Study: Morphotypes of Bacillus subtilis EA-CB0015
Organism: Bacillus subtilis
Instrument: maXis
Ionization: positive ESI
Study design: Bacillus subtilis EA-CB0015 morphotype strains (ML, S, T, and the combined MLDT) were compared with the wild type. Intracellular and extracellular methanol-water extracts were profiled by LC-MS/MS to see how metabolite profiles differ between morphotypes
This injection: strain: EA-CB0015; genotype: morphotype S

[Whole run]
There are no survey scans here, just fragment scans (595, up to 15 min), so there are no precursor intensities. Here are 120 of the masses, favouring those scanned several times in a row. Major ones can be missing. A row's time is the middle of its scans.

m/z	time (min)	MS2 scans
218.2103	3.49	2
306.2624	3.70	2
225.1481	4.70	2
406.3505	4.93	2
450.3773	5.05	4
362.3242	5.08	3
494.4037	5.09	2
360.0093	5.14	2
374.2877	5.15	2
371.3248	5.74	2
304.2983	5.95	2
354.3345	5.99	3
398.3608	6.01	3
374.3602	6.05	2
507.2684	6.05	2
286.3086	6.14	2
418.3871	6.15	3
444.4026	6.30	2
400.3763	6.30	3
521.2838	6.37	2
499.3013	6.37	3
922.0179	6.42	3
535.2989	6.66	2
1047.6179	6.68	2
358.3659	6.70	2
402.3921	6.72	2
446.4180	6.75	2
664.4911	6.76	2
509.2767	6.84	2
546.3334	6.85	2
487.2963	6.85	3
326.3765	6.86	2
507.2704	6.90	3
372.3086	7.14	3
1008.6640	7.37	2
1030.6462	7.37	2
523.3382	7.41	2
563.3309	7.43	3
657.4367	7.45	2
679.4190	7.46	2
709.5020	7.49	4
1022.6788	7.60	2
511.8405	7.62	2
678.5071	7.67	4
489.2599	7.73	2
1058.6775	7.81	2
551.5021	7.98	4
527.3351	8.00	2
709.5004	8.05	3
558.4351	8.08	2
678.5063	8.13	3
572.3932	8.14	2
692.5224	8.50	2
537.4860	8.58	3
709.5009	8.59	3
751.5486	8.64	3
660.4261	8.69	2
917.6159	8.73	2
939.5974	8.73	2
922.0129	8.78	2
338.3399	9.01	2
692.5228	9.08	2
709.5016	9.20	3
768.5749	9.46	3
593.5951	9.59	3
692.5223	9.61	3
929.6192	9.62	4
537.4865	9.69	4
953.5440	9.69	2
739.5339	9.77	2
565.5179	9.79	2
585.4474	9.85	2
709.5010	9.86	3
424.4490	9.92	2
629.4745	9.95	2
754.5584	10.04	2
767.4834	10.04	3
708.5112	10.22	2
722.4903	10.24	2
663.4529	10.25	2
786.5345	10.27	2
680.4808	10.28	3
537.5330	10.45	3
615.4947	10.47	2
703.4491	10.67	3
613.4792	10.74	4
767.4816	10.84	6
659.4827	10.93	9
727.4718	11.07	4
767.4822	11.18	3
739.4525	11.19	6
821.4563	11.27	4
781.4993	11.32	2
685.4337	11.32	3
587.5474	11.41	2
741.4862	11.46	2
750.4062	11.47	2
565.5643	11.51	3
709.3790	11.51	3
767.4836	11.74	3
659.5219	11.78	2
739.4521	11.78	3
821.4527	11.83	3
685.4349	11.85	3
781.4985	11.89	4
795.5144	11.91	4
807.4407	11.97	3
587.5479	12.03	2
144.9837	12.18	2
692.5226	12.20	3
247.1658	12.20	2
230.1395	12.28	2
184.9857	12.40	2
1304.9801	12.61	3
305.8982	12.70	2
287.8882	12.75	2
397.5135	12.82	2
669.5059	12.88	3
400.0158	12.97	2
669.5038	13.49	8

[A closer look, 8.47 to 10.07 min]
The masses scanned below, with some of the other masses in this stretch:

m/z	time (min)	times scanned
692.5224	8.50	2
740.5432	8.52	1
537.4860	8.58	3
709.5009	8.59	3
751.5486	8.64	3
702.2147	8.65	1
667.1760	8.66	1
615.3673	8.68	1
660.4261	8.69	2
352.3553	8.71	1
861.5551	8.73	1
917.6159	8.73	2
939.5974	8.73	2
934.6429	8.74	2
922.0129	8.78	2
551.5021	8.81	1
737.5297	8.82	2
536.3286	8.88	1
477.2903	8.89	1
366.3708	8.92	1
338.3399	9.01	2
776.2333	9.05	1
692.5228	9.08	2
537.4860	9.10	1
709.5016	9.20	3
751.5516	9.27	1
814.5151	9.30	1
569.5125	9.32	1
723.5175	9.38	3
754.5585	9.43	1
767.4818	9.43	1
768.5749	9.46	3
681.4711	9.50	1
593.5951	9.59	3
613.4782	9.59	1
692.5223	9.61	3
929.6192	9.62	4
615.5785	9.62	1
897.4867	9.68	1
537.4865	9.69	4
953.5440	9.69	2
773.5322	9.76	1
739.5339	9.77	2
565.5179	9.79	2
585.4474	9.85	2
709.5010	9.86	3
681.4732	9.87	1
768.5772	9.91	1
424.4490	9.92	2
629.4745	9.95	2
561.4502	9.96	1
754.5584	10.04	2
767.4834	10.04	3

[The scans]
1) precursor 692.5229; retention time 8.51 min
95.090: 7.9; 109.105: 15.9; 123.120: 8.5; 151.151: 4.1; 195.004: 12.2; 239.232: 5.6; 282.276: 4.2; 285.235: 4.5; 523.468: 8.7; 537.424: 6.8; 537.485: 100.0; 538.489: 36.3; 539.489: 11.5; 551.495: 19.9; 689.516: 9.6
Ion formula probably C37H75NO8P+. (p = 0.54)

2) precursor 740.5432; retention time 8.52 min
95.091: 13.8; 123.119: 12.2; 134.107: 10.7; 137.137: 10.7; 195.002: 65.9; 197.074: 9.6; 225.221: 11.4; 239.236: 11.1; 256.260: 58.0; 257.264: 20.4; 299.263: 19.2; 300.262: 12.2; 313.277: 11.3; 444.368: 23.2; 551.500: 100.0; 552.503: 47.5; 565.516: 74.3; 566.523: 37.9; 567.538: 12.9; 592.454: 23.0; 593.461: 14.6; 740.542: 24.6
Ion formula probably C38H79NO10P+. (p = 0.82).
Annotated peaks:
225.221 C15H29O+
239.236 C16H31O+
444.368 C25H50NO5+
567.538 C36H71O4+
740.542 precursor

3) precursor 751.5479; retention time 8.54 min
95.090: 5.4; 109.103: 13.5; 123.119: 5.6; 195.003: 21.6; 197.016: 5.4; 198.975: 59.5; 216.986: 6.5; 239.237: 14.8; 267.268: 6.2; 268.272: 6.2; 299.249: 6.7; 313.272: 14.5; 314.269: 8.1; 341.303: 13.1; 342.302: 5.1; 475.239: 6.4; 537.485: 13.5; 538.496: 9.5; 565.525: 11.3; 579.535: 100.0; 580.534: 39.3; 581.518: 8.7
Ion C40H80O10P+, likely [M+H]+ of C40H79O10P; structure open. (p = 0.88).
Annotated peaks:
239.237 C16H31O+
267.268 C18H35O+
313.272 C19H37O3+
341.303 C21H41O3+
565.525 C36H69O4+
579.535 C37H71O4+
581.518 C36H69O5+

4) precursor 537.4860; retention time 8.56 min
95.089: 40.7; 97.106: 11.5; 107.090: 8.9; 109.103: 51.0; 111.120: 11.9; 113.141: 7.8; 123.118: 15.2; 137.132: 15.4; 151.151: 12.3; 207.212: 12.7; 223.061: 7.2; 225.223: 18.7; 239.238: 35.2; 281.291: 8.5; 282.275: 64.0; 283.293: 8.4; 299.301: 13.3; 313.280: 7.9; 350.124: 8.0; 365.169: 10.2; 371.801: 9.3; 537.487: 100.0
Ion formula probably C34H65O4+. Some main peaks are unassigned, so the spectrum may be mixed.

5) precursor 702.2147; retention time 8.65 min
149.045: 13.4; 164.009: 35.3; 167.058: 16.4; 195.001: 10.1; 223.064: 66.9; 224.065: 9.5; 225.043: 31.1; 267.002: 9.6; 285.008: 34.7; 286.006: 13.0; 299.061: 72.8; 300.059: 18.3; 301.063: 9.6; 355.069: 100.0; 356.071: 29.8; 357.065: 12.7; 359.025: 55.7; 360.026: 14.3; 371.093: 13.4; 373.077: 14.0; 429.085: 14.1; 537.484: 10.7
Reads as siloxane background ion. (p = 0.95)

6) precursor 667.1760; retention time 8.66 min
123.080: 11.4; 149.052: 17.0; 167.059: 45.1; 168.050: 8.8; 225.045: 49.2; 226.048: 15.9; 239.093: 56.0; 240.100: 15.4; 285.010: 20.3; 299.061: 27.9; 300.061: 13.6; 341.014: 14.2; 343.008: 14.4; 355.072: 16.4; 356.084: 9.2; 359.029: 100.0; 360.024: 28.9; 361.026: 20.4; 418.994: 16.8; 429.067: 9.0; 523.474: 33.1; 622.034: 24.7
Reads as siloxane background ion. A better scan would help confirm this. (p = 0.93)

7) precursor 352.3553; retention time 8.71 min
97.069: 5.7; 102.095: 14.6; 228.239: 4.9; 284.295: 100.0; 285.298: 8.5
Ion formula C23H46NO+; adduct and structure open. A better scan would help confirm this. (p = 0.93).
Annotated peaks:
284.295 C18H38NO+ (loss of C5H8)

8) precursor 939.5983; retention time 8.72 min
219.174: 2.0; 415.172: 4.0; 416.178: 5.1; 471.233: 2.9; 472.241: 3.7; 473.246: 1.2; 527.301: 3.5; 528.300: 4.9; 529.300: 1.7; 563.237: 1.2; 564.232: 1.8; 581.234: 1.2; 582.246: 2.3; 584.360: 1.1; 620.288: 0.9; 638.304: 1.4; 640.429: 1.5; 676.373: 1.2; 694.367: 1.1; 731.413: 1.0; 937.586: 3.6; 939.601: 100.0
Tentatively CC(C)(C)c1cc(CCC(=O)OCC(CO)(COC(=O)CCc2cc(C(C)(C)C)c(O)c(C(C)(C)C)c2)COC(=O)CCc2cc(C(C)(C)C)c(O)c(C(C)(C)C)c2)cc(C(C)(C)C)c1O (C56H84O10, [M+Na]+). This ion alone may not settle the call. (p = 0.64).
Annotated peaks:
581.234 C30H38NaO10+
939.601 precursor

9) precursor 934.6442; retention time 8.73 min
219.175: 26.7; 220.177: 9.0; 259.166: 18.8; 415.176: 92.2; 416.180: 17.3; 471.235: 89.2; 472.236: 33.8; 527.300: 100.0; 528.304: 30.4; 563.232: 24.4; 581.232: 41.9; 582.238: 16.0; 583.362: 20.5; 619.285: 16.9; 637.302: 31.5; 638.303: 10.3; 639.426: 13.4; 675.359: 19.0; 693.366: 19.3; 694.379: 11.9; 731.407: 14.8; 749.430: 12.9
Appears at about the same time as scan 8, and the two masses fit one molecule, C56H84O10, as [M+Na]+ there and [M+NH4]+ here. The ion is then C56H88NO10+.
Annotated peaks:
219.175 C15H23O+
415.176 C23H27O7+
527.300 C31H43O7+
583.362 C35H51O7+
637.302 C36H45O10+
639.426 C39H59O7+
693.366 C40H53O10+
749.430 C44H61O10+

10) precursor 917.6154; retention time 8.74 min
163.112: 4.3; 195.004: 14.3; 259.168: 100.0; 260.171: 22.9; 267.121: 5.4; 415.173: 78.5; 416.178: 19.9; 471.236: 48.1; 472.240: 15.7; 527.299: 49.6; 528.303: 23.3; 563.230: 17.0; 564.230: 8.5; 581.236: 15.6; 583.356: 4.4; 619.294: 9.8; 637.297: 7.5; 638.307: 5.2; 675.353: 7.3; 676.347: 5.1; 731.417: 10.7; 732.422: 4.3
Comes out with scan 8, and the two masses fit one molecule, C56H84O10, as [M+Na]+ there and [M+H]+ here. Likely CC(C)(C)c1cc(CCC(=O)OCC(CO)(COC(=O)CCc2cc(C(C)(C)C)c(O)c(C(C)(C)C)c2)COC(=O)CCc2cc(C(C)(C)C)c(O)c(C(C)(C)C)c2)cc(C(C)(C)C)c1O (C56H84O10, [M+H]+). (p = 0.72).
Structure candidates for C56H84O10 [M+H]+, most likely first:
CC(C)(C)c1cc(CCC(=O)OCC(CO)(COC(=O)CCc2cc(C(C)(C)C)c(O)c(C(C)(C)C)c2)COC(=O)CCc2cc(C(C)(C)C)c(O)c(C(C)(C)C)c2)cc(C(C)(C)C)c1O: 72%
none of these: 28%
Annotated peaks:
163.112 C11H15O+
259.168 C17H23O2+
527.299 C31H43O7+
563.230 C32H35O9+
581.236 C32H37O10+
619.294 C36H43O9+
637.297 C36H45O10+
675.353 C40H51O9+
731.417 C44H59O9+

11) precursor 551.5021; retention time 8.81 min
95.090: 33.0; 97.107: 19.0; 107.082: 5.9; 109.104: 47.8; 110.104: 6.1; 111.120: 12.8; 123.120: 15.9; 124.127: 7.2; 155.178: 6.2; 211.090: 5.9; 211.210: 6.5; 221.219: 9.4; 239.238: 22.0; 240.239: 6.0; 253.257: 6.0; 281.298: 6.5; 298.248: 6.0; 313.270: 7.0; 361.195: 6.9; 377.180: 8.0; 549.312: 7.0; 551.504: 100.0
Ion formula probably C35H67O4+.

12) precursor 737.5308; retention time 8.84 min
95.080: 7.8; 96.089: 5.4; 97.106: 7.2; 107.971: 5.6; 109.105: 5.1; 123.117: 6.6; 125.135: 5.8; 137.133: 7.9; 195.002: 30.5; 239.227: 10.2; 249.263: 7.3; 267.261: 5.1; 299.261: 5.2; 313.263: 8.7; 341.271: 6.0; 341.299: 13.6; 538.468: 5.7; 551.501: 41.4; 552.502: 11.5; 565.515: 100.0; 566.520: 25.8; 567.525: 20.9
Ion C39H78O10P+, likely [M+H]+ of C39H77O10P; structure open. (p = 0.93).
Annotated peaks:
123.117 C9H15+
137.133 C10H17+
299.261 C18H35O3+
341.271 C20H37O4+

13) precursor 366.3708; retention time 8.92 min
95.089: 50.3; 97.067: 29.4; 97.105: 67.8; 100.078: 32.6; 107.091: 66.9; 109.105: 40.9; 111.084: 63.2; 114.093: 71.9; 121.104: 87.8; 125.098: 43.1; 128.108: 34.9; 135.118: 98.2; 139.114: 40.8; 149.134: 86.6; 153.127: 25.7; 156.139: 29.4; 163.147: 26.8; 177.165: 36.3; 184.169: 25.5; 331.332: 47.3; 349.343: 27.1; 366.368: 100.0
By mass alone: 149.134 C11H17+, 139.114 C9H15O+, 135.118 C10H15+, 128.108 C7H14NO+, 125.098 C8H13O+, 97.067 C6H9O+. No confident formula. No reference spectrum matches.

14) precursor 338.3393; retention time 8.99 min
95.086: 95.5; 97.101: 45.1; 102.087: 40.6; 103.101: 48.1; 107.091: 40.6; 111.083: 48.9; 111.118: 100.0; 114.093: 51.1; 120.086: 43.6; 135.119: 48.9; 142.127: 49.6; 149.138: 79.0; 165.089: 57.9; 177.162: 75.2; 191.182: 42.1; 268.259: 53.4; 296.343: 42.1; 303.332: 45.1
Ion formula probably C22H44NO+. A better scan would help confirm this. Some main peaks are unassigned, so the spectrum may be mixed.

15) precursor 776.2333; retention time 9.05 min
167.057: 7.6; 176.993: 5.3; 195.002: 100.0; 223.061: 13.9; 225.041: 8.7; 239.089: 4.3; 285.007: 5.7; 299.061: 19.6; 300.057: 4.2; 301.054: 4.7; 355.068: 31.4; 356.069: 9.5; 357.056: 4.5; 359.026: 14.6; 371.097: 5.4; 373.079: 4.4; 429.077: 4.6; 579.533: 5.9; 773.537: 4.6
Reads as siloxane background ion. A better scan would help confirm this. (p = 0.93)

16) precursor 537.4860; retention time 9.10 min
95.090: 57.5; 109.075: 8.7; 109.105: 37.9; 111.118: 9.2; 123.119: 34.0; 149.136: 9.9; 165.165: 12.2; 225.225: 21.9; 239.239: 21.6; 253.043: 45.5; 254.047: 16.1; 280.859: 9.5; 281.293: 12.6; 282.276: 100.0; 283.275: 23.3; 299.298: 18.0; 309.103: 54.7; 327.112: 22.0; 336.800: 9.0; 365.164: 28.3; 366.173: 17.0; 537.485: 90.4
By mass alone: 165.165 C12H21+, 111.118 C8H15+. No confident formula. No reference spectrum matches.

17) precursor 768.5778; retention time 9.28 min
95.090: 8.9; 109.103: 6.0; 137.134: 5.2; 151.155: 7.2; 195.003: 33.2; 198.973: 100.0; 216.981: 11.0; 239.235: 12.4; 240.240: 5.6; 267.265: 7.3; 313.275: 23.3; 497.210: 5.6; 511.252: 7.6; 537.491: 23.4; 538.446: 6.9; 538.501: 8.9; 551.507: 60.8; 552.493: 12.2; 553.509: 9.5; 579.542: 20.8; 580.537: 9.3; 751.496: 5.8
Ion formula probably C40H83NO10P+. A better scan would help confirm this.

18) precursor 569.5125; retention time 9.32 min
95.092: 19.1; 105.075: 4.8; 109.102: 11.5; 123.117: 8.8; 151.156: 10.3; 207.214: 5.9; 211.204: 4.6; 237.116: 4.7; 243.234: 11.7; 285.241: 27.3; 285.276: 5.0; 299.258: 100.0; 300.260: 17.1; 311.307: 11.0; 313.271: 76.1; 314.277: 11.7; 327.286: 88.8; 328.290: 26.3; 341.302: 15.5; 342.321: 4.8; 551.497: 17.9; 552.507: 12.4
Ion formula C35H69O5+; adduct and structure open. A better scan would help confirm this.

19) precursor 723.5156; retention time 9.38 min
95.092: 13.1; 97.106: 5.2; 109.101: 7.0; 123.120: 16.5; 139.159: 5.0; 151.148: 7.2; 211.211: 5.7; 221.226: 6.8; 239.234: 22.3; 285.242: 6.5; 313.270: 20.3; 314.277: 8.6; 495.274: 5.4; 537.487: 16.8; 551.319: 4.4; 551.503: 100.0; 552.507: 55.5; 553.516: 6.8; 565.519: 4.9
Ion formula probably C38H76O10P+.
Annotated peaks:
109.101 C8H13+
151.148 C11H19+
221.226 C16H29+
285.242 C17H33O3+
495.274 C23H44O9P+
537.487 C34H65O4+
551.503 C35H67O4+
565.519 C36H69O4+

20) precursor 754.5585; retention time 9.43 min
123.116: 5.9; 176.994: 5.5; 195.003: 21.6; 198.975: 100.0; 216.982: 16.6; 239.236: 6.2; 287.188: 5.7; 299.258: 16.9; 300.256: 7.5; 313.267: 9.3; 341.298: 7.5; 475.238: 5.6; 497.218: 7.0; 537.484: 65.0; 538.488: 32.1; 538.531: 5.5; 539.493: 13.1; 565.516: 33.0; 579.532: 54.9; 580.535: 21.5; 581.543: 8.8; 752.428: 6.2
Ion formula probably C39H81NO10P+. A better scan would help confirm this. (p = 0.80).
Annotated peaks:
239.236 C16H31O+
287.188 C15H27O5+
299.258 C18H35O3+
300.256 C17H34NO3+
537.484 C34H65O4+

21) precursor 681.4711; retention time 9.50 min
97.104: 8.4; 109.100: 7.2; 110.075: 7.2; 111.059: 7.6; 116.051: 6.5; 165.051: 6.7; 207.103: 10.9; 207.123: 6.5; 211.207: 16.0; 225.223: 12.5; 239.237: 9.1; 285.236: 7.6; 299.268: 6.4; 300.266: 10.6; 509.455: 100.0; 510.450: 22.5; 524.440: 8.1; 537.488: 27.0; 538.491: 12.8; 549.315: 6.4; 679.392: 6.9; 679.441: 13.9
Ion C35H70O10P+, likely [M+H]+ of C35H69O10P; structure open. (p = 0.75). Class: Glycerophospholipids.
Annotated peaks:
109.100 C8H13+
207.103 C12H15O3+
207.123 C9H19O5+
211.207 C14H27O+
225.223 C15H29O+
239.237 C16H31O+
509.455 C32H61O4+
537.488 C34H65O4+

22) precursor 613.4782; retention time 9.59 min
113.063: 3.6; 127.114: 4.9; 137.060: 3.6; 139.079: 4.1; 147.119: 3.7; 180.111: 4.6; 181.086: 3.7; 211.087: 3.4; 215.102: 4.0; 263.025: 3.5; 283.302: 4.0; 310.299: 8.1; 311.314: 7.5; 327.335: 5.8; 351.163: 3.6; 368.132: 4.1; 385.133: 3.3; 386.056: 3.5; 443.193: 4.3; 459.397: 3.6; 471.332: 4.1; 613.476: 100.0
Ion formula probably C37H66NaO5+. This ion alone may not settle the call.

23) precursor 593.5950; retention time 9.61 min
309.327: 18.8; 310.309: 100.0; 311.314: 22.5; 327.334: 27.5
Likely CCCCCCCCCCCCCCCCCC(=O)NCCNC(=O)CCCCCCCCCCCCCCCCC or a close isomer (C38H76N2O2, [M+H]+). (p = 0.75).
Annotated peaks:
309.327 C20H41N2+
310.309 C20H40NO+

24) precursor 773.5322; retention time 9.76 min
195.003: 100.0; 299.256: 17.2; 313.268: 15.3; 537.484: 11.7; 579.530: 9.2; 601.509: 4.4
Ion formula probably C40H79NaO10P+.
Annotated peaks:
195.003 C3H9NaO6P+

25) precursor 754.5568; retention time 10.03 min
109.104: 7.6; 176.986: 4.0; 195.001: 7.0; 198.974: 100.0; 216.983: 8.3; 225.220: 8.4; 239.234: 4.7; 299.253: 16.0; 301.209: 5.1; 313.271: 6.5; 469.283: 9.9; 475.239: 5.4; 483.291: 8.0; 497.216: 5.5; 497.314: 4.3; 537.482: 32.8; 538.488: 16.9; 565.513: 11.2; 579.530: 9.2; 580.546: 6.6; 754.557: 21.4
Ion formula probably C39H81NO10P+. This ion alone may not settle the call.

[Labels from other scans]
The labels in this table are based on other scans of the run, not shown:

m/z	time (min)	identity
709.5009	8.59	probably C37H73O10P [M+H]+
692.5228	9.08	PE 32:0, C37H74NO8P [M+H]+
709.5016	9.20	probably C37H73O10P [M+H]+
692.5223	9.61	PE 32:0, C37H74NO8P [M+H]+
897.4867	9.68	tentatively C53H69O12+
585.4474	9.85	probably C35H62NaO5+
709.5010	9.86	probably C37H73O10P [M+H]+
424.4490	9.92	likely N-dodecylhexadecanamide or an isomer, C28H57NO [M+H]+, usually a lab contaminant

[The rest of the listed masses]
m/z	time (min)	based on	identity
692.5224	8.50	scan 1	tentatively C37H75NO8P+
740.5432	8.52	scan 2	tentatively C38H79NO10P+
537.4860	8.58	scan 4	tentatively C34H65O4+ (the spectrum may be mixed)
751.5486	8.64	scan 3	probably C40H79O10P [M+H]+
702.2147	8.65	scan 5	probably a siloxane background ion
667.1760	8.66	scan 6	probably a siloxane background ion
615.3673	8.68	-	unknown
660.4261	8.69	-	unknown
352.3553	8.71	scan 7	probably C23H46NO+
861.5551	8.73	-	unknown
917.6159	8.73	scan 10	likely CC(C)(C)c1cc(CCC(=O)OCC(CO)(COC(=O)CCc2cc(C(C)(C)C)c(O)c(C(C)(C)C)c2)COC(=O)CCc2cc(C(C)(C)C)c(O)c(C(C)(C)C)c2)cc(C(C)(C)C)c1O, C56H84O10 [M+H]+, usually a lab contaminant
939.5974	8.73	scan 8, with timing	probably [M+Na]+ of the molecule that gives 917.6159 (C56H84O10), usually a lab contaminant
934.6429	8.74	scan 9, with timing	probably [M+NH4]+ of the molecule that gives 917.6159 (C56H84O10), usually a lab contaminant
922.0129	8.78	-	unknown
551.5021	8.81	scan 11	tentatively C35H67O4+
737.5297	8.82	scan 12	probably C39H77O10P [M+H]+
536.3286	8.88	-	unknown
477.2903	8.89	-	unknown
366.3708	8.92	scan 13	unknown
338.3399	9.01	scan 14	tentatively C22H44NO+ (the spectrum may be mixed)
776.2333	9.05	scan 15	probably a siloxane background ion
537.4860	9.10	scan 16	unknown
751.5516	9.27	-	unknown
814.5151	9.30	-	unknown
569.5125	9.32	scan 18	probably C35H69O5+
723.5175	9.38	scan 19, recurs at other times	tentatively C38H76O10P+ (perhaps background, or a peak's tail)
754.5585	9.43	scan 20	tentatively C39H81NO10P+
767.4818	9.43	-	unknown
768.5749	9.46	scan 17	tentatively C40H83NO10P+
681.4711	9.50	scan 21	probably C35H69O10P [M+H]+
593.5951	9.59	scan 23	likely CCCCCCCCCCCCCCCCCC(=O)NCCNC(=O)CCCCCCCCCCCCCCCCC or an isomer, C38H76N2O2 [M+H]+, usually a lab contaminant
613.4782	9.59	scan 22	tentatively C37H66NaO5+
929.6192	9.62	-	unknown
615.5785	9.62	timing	probably [M+Na]+ of the molecule that gives 593.5951 (C38H76N2O2), usually a lab contaminant
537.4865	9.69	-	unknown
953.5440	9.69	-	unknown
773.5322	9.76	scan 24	tentatively C40H79NaO10P+
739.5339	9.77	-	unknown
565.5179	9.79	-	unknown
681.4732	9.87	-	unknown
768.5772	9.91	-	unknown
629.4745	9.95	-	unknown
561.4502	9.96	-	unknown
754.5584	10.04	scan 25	tentatively C39H81NO10P+
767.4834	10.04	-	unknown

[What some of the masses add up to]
- At 8.73 min, 3 masses probably come from one molecule, likely CC(C)(C)c1cc(CCC(=O)OCC(CO)(COC(=O)CCc2cc(C(C)(C)C)c(O)c(C(C)(C)C)c2)COC(=O)CCc2cc(C(C)(C)C)c(O)c(C(C)(C)C)c2)cc(C(C)(C)C)c1O (C56H84O10), usually a lab contaminant: 917.6159 [M+H]+, 939.5974 [M+Na]+ and 934.6429 [M+NH4]+.
- At 9.59 min, 2 masses probably come from one molecule, likely CCCCCCCCCCCCCCCCCC(=O)NCCNC(=O)CCCCCCCCCCCCCCCCC or an isomer (C38H76N2O2), usually a lab contaminant: 593.5951 [M+H]+ and 615.5785 [M+Na]+.